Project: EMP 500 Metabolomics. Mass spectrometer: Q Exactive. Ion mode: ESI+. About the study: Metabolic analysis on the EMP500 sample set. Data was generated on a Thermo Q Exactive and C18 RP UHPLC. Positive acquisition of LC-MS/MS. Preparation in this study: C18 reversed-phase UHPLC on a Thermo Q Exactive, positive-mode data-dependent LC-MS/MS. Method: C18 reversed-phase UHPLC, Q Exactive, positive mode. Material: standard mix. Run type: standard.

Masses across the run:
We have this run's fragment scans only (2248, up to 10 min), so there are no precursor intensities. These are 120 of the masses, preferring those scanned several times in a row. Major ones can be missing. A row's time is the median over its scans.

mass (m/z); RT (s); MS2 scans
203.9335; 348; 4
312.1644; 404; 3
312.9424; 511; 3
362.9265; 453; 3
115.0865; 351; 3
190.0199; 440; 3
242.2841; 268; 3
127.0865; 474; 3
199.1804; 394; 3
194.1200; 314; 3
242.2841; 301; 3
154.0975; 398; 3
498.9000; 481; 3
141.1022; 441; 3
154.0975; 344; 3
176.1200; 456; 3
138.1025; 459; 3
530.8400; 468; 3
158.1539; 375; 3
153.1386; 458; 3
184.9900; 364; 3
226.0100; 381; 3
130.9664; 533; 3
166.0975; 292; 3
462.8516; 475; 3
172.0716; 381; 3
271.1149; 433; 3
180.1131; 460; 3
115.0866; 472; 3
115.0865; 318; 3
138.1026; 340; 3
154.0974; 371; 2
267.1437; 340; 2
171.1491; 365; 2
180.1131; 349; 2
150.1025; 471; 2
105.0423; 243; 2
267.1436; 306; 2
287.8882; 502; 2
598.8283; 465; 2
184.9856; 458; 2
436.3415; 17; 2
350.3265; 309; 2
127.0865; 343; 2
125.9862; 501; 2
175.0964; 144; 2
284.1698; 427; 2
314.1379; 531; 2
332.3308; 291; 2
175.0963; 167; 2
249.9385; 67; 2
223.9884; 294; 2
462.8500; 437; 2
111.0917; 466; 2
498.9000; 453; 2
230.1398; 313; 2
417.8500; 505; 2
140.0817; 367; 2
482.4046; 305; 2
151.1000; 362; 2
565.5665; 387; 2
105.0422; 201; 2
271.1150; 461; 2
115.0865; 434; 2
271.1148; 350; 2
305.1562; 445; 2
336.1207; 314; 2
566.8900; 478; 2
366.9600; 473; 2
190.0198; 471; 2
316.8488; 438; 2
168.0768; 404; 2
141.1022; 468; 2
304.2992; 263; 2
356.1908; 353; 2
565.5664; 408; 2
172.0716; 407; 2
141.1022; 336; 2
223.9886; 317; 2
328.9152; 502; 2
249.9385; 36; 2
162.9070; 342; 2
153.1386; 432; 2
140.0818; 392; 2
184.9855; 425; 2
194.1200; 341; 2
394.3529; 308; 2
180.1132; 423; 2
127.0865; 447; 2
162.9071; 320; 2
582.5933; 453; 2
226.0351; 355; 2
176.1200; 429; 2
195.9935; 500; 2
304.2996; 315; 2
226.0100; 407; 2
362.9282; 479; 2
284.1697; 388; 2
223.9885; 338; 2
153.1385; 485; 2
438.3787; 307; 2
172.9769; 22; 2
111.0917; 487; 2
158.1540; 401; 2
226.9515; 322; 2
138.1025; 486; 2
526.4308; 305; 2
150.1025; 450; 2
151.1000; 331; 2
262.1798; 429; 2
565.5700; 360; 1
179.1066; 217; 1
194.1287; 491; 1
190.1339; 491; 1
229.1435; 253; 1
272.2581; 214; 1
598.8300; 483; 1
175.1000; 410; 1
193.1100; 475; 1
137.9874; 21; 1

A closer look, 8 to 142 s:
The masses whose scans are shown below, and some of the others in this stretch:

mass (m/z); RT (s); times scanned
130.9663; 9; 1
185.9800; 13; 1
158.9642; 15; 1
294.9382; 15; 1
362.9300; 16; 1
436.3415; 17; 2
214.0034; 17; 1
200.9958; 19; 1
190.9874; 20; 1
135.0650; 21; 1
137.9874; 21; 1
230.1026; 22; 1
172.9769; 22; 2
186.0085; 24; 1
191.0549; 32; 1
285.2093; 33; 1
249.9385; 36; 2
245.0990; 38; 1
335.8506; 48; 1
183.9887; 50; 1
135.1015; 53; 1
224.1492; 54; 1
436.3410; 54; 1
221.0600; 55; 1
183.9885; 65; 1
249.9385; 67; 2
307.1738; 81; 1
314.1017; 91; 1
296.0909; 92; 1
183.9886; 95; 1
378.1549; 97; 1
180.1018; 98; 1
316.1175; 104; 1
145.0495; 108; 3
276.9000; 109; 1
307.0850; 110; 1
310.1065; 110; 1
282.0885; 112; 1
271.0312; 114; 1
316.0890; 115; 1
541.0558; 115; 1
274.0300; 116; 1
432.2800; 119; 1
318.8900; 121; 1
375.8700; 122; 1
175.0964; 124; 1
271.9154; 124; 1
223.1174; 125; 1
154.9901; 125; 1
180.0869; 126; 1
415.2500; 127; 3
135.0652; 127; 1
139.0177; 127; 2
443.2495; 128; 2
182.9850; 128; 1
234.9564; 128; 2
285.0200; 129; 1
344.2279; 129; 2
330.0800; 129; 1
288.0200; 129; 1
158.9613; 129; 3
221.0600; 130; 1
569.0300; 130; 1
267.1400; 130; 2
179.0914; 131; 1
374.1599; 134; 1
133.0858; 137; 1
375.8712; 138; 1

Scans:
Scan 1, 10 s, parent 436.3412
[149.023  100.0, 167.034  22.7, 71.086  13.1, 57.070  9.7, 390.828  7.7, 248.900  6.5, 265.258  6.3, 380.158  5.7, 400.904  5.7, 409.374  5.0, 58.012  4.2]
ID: C26H46NO4+; most likely C26H42O4 as [M+NH4]+. No structure assigned.
Fragment ions: 167.034 C8H7O4+; 149.023 C8H5O3+; 71.086 C5H11+; 57.070 C4H9+
Structure candidates for C26H42O4 [M+NH4]+, most likely first: 0.11 Dinonyl phthalate, CCCCCCCCCOC(=O)c1ccccc1C(=O)OCCCCCCCCC; 0.05 Octyl decyl phthalate, CCCCCCCCCCOC(=O)c1ccccc1C(=O)OCCCCCCCC; 0.04 1-O-heptyl 2-O-undecyl benzene-1,2-dicarboxylate, CCCCCCCCCCCOC(=O)c1ccccc1C(=O)OCCCCCCC; 0.03 bis(2-ethylheptyl) benzene-1,2-dicarboxylate, CCCCCC(CC)COC(=O)c1ccccc1C(=O)OCC(CC)CCCCC; 0.77 other

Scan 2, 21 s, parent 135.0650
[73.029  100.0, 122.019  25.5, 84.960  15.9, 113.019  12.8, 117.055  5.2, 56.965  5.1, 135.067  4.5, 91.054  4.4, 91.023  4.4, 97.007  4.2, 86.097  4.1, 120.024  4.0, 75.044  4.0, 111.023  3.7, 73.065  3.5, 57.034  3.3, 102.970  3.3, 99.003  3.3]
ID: C5H11O4+; most likely C5H10O4 as [M+H]+. No structure assigned.
Fragment ions: 135.067 C5H11O4+ precursor; 117.055 C5H9O3+ loss of H2O; 73.029 C3H5O2+ loss of C2H6O2
Structure candidates for C5H10O4 [M+H]+, most likely first: 0.08 2,5-Anhydro-xylitol, OCC1OCC(O)C1O; 0.06 5-deoxy-ribofuranose, CC1OC(O)C(O)C1O; 0.03 oxane-3,4,5-triol, OC1COCC(O)C1O; 0.83 other

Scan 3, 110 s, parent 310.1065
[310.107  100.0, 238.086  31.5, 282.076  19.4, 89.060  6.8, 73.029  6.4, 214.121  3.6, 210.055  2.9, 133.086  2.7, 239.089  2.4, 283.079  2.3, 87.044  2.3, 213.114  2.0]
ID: Ion formula probably C18H16NO4+. Another ion of the same compound would help confirm this.
Fragment ions: 310.107 C18H16NO4+ precursor; 282.076 C16H12NO4+ loss of C2H4; 238.086 C15H12NO2+ loss of C3H4O2; 210.055 C13H8NO2+; 87.044 C4H7O2+; 73.029 C3H5O2+

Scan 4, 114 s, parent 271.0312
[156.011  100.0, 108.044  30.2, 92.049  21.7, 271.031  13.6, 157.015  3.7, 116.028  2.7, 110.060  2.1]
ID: [M+H]+ of sulfamethizole (C9H10N4O2S2); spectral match. Cc1nnc(NS(=O)(=O)c2ccc(N)cc2)s1.
Fragment ions: 271.031 C9H11N4O2S2+ precursor; 156.011 C6H6NO2S+ (piece *S(=O)(=O)c1ccc(N)cc1); 116.028 C3H6N3S+; 110.060 C6H8NO+; 108.044 C6H6NO+; 92.049 C6H6N+ (piece *c1ccc(N)cc1)

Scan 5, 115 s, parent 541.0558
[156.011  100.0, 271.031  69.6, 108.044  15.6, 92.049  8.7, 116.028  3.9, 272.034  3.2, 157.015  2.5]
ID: Elutes with scan 4, and the two masses fit one molecule, C9H10N4O2S2, as [M+H]+ there and [2M+H]+ here. Going by this scan only: Possibly a dimer of the ion at 271.031. Small ions: 108.044 C6H6NO+, 92.049 C6H6N+.

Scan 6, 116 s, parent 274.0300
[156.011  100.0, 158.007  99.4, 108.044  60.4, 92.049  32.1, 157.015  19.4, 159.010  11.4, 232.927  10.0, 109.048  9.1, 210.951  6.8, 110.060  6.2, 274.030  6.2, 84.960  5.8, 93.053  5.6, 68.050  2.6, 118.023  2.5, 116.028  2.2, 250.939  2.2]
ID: Small ions: 108.044 C6H6NO+, 92.049 C6H6N+.

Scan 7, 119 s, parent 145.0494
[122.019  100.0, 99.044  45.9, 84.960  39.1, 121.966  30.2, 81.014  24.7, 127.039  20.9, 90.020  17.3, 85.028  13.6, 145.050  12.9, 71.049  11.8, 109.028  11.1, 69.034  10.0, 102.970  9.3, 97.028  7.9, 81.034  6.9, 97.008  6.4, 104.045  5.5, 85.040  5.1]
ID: Ion formula probably C6H9O4+. Much of the strong signal is not assigned to this ion.

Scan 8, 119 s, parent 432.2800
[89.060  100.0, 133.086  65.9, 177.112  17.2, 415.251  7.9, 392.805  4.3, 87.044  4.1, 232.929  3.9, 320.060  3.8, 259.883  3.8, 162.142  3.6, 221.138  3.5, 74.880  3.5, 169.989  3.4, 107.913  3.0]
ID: [M+NH4]+ of C18H38O10, probably Nonaethylene glycol, OCCOCCOCCOCCOCCOCCOCCOCCOCCO.
Fragment ions: 177.112 C8H17O4+ (piece *CCOCCOCCOCCO); 133.086 C6H13O3+ (piece *CCOCCOCCO); 89.060 C4H9O2+ (piece *CCOCCO); 87.044 C4H7O2+
Structure candidates for C18H38O10 [M+NH4]+, most likely first: 0.87 Nonaethylene glycol, OCCOCCOCCOCCOCCOCCOCCOCCOCCO; 0.13 other

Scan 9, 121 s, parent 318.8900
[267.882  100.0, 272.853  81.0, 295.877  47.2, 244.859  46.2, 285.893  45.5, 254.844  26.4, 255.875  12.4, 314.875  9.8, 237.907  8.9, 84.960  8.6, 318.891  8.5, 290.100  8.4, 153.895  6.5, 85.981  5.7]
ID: Likely inorganic or metal-containing ion.

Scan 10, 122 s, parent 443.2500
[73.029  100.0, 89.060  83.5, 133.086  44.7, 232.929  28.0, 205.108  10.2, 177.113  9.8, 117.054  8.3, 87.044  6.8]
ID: Ion formula probably C20H35N4O7+. This scan alone may not settle the call.
Fragment ions: 133.086 C6H13O3+; 117.054 C5H9O3+; 89.060 C4H9O2+; 87.044 C4H7O2+; 73.029 C3H5O2+

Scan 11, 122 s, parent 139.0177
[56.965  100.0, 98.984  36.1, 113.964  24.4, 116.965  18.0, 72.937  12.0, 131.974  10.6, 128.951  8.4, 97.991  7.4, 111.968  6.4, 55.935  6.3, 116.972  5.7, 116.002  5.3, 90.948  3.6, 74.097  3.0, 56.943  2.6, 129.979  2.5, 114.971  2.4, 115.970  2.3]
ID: Likely inorganic or metal-containing ion.

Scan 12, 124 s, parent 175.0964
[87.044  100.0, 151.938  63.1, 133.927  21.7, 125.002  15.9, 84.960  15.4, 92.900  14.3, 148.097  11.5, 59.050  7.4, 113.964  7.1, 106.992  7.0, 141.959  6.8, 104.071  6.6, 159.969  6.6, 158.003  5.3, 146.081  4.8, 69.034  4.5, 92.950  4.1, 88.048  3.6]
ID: C8H15O4+; most likely C8H14O4 as [M+H]+. No structure assigned. Much of the strong signal is not assigned to this ion.

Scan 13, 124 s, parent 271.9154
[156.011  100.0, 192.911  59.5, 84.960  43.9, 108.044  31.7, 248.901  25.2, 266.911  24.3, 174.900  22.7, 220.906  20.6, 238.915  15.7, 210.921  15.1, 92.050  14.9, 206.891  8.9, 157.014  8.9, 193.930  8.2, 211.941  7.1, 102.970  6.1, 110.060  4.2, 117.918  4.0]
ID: Likely inorganic or metal-containing ion.

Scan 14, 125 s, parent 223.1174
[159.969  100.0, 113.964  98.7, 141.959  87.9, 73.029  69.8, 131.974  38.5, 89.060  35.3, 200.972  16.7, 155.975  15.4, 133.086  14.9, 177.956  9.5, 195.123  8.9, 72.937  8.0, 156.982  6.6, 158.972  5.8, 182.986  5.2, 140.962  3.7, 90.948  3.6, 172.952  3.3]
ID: C9H19O6+; most likely C9H18O6 as [M+H]+. No structure assigned. Much of the strong signal is not assigned to this ion.

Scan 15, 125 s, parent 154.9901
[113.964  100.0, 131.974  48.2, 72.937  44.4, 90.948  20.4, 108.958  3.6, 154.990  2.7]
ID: Likely inorganic or metal-containing ion.

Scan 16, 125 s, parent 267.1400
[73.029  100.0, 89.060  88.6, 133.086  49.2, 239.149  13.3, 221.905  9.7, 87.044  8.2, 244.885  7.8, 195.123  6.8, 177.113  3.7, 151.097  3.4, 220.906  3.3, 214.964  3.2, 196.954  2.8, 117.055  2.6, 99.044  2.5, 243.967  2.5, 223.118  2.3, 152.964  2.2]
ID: Small ions: 89.060 C4H9O2+, 87.044 C4H7O2+, 73.029 C3H5O2+. Possible markers: 89.060 (polyethylene glycol unit).

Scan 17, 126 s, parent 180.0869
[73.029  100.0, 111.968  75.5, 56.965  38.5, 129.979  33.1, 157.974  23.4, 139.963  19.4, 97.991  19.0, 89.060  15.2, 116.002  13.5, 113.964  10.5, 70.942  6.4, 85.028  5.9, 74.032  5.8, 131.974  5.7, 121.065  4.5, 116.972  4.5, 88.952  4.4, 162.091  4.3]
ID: Ion formula probably C6H14NO5+. This scan alone may not settle the call. Much of the strong signal is not assigned to this ion.

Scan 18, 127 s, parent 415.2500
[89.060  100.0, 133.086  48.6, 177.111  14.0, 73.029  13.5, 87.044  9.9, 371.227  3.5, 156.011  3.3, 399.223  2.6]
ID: Small ions: 133.086 C6H13O3+, 89.060 C4H9O2+, 87.044 C4H7O2+, 73.029 C3H5O2+. Possible markers: 133.086 (polyethylene glycol unit), 89.060 (polyethylene glycol unit).

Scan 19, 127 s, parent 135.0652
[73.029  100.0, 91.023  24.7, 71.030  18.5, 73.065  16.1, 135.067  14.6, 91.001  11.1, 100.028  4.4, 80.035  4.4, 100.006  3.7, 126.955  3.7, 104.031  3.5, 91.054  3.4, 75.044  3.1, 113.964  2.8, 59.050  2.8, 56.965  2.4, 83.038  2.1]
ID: Ion formula probably C5H11O4+.
Fragment ions: 135.067 C5H11O4+ precursor; 73.065 C4H9O+ loss of CH2O3; 73.029 C3H5O2+ loss of C2H6O2

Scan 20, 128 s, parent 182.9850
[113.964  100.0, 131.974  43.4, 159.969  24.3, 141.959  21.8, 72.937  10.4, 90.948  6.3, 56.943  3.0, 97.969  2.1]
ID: Likely inorganic or metal-containing ion.

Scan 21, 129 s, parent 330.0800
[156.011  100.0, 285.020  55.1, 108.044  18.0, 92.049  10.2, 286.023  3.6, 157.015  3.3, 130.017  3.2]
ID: Small ions: 108.044 C6H6NO+, 92.049 C6H6N+.

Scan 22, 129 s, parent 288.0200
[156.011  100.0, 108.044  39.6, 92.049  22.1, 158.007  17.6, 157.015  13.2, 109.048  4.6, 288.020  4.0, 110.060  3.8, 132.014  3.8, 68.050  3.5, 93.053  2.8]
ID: Tentatively Cc1onc(NS(=O)(=O)c2ccc(N)cc2)c1Cl (C10H10ClN3O3S, [M+H]+).
Fragment ions: 288.020 C10H11ClN3O3S+ precursor; 156.011 C6H6NO2S+; 108.044 C6H6NO+; 92.049 C6H6N+
Structure candidates for C10H10ClN3O3S [M+H]+, most likely first: 0.67 Cc1onc(NS(=O)(=O)c2ccc(N)cc2)c1Cl; 0.33 other

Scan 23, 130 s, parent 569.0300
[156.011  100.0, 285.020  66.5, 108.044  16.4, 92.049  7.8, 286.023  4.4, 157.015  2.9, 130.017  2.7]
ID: Possibly a dimer of the ion at 285.020. Small ions: 108.044 C6H6NO+, 92.049 C6H6N+.

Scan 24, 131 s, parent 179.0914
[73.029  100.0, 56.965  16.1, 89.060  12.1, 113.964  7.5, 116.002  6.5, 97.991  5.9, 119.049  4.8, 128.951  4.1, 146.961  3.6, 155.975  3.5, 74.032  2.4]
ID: Ion formula probably C7H15O5+.
Fragment ions: 89.060 C4H9O2+ loss of C3H6O3; 73.029 C3H5O2+
Structure candidates for C7H14O5 [M+H]+, most likely first: 0.40 2-[2-(2-hydroxyethoxy)ethoxy]ethyl formate, O=COCCOCCOCCO; 0.60 other

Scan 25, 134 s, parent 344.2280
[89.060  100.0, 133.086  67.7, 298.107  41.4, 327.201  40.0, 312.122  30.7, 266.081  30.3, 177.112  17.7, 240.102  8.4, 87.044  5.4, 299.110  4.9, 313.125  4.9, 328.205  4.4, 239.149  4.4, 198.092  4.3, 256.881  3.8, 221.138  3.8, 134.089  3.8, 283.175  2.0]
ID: Tentatively heptaethylene glycol, OCCOCCOCCOCCOCCOCCOCCO (C14H30O8, [M+NH4]+). This scan alone may not settle the call.
Fragment ions: 327.201 C14H31O8+ loss of NH3; 239.149 C10H23O6+; 177.112 C8H17O4+; 133.086 C6H13O3+; 89.060 C4H9O2+; 87.044 C4H7O2+
Structure candidates for C14H30O8 [M+NH4]+, most likely first: 0.51 heptaethylene glycol, OCCOCCOCCOCCOCCOCCOCCO; 0.49 other

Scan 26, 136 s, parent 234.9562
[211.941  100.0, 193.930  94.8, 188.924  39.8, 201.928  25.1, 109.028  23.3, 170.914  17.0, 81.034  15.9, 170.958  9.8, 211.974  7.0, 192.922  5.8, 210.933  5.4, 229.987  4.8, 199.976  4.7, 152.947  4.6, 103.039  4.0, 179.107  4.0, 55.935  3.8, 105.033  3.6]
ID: Likely inorganic or metal-containing ion.

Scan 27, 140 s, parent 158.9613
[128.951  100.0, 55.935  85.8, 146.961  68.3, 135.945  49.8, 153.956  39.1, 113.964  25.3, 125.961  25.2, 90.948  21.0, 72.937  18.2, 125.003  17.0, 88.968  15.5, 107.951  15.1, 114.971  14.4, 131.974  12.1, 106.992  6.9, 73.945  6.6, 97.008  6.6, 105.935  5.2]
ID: Likely salt cluster ion.

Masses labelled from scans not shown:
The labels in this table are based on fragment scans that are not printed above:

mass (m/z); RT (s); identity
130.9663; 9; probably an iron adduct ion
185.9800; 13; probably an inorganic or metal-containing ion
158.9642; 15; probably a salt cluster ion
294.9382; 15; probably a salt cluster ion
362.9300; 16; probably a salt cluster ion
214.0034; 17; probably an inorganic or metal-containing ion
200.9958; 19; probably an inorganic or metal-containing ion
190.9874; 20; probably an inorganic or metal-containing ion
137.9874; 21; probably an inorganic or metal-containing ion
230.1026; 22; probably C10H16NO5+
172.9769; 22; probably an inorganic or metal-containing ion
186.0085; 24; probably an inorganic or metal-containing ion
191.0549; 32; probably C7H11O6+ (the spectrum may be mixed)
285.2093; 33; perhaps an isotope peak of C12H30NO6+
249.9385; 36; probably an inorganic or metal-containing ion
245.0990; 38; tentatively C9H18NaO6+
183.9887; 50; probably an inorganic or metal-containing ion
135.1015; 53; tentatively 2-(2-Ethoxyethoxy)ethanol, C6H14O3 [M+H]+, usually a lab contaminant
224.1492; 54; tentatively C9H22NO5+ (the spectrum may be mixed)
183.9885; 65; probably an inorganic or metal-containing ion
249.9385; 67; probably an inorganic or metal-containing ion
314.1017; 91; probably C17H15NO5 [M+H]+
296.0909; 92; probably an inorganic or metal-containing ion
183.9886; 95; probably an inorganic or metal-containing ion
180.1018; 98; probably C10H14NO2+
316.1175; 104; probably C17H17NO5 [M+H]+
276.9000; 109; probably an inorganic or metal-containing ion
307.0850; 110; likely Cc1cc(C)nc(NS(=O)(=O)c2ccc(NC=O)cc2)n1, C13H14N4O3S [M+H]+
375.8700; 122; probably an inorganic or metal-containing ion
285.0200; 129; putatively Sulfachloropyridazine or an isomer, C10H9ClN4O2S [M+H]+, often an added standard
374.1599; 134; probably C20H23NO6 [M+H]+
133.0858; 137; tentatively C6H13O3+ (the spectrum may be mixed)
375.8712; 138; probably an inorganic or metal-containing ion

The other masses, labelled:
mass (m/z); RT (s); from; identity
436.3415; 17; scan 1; probably C26H42O4 [M+NH4]+
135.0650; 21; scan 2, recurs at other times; probably C5H10O4 [M+H]+ (perhaps background, or a peak's tail)
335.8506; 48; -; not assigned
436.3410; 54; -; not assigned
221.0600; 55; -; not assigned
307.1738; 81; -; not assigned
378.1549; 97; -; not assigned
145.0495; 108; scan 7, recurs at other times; tentatively C6H9O4+ (the spectrum may be mixed) (perhaps background, or a peak's tail)
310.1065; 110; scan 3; tentatively C18H16NO4+
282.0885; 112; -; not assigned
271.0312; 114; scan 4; putatively sulfamethizole, C9H10N4O2S2 [M+H]+, often an added standard
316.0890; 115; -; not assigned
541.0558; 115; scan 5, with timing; probably [2M+H]+ of the molecule that gives 271.0312 (putatively sulfamethizole), often an added standard
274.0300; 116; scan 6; not assigned
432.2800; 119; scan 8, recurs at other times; likely Nonaethylene glycol, C18H38O10 [M+NH4]+, usually a lab contaminant (perhaps background, or a peak's tail)
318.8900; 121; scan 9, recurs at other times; probably an inorganic or metal-containing ion (perhaps background, or a peak's tail)
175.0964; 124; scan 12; probably C8H14O4 [M+H]+ (the spectrum may be mixed)
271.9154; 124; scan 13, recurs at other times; probably an inorganic or metal-containing ion (perhaps background, or a peak's tail)
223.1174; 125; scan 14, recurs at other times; probably C9H18O6 [M+H]+ (the spectrum may be mixed) (perhaps background, or a peak's tail)
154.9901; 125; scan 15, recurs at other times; probably an inorganic or metal-containing ion (perhaps background, or a peak's tail)
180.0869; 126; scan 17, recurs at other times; tentatively C6H14NO5+ (the spectrum may be mixed) (perhaps background, or a peak's tail)
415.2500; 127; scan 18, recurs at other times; not assigned (perhaps background, or a peak's tail)
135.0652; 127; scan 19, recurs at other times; tentatively C5H11O4+ (perhaps background, or a peak's tail)
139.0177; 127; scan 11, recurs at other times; probably an inorganic or metal-containing ion (perhaps background, or a peak's tail)
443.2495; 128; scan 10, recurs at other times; tentatively C20H35N4O7+ (perhaps background, or a peak's tail)
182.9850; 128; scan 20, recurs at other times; probably an inorganic or metal-containing ion (perhaps background, or a peak's tail)
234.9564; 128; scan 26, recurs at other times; probably an inorganic or metal-containing ion (perhaps background, or a peak's tail)
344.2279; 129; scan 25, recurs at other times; tentatively heptaethylene glycol, C14H30O8 [M+NH4]+, usually a lab contaminant (perhaps background, or a peak's tail)
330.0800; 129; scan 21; not assigned
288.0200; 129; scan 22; tentatively Cc1onc(NS(=O)(=O)c2ccc(N)cc2)c1Cl, C10H10ClN3O3S [M+H]+, often an added standard
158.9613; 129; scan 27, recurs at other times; probably a salt cluster ion (perhaps background, or a peak's tail)
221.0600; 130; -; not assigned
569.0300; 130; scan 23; not assigned
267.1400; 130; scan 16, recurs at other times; not assigned (perhaps background, or a peak's tail)
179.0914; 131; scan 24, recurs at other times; tentatively C7H15O5+ (perhaps background, or a peak's tail)

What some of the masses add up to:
- At 114 s, 2 masses probably come from one molecule, putatively sulfamethizole (C9H10N4O2S2), often an added standard: 271.0312 [M+H]+ and 541.0558 [2M+H]+.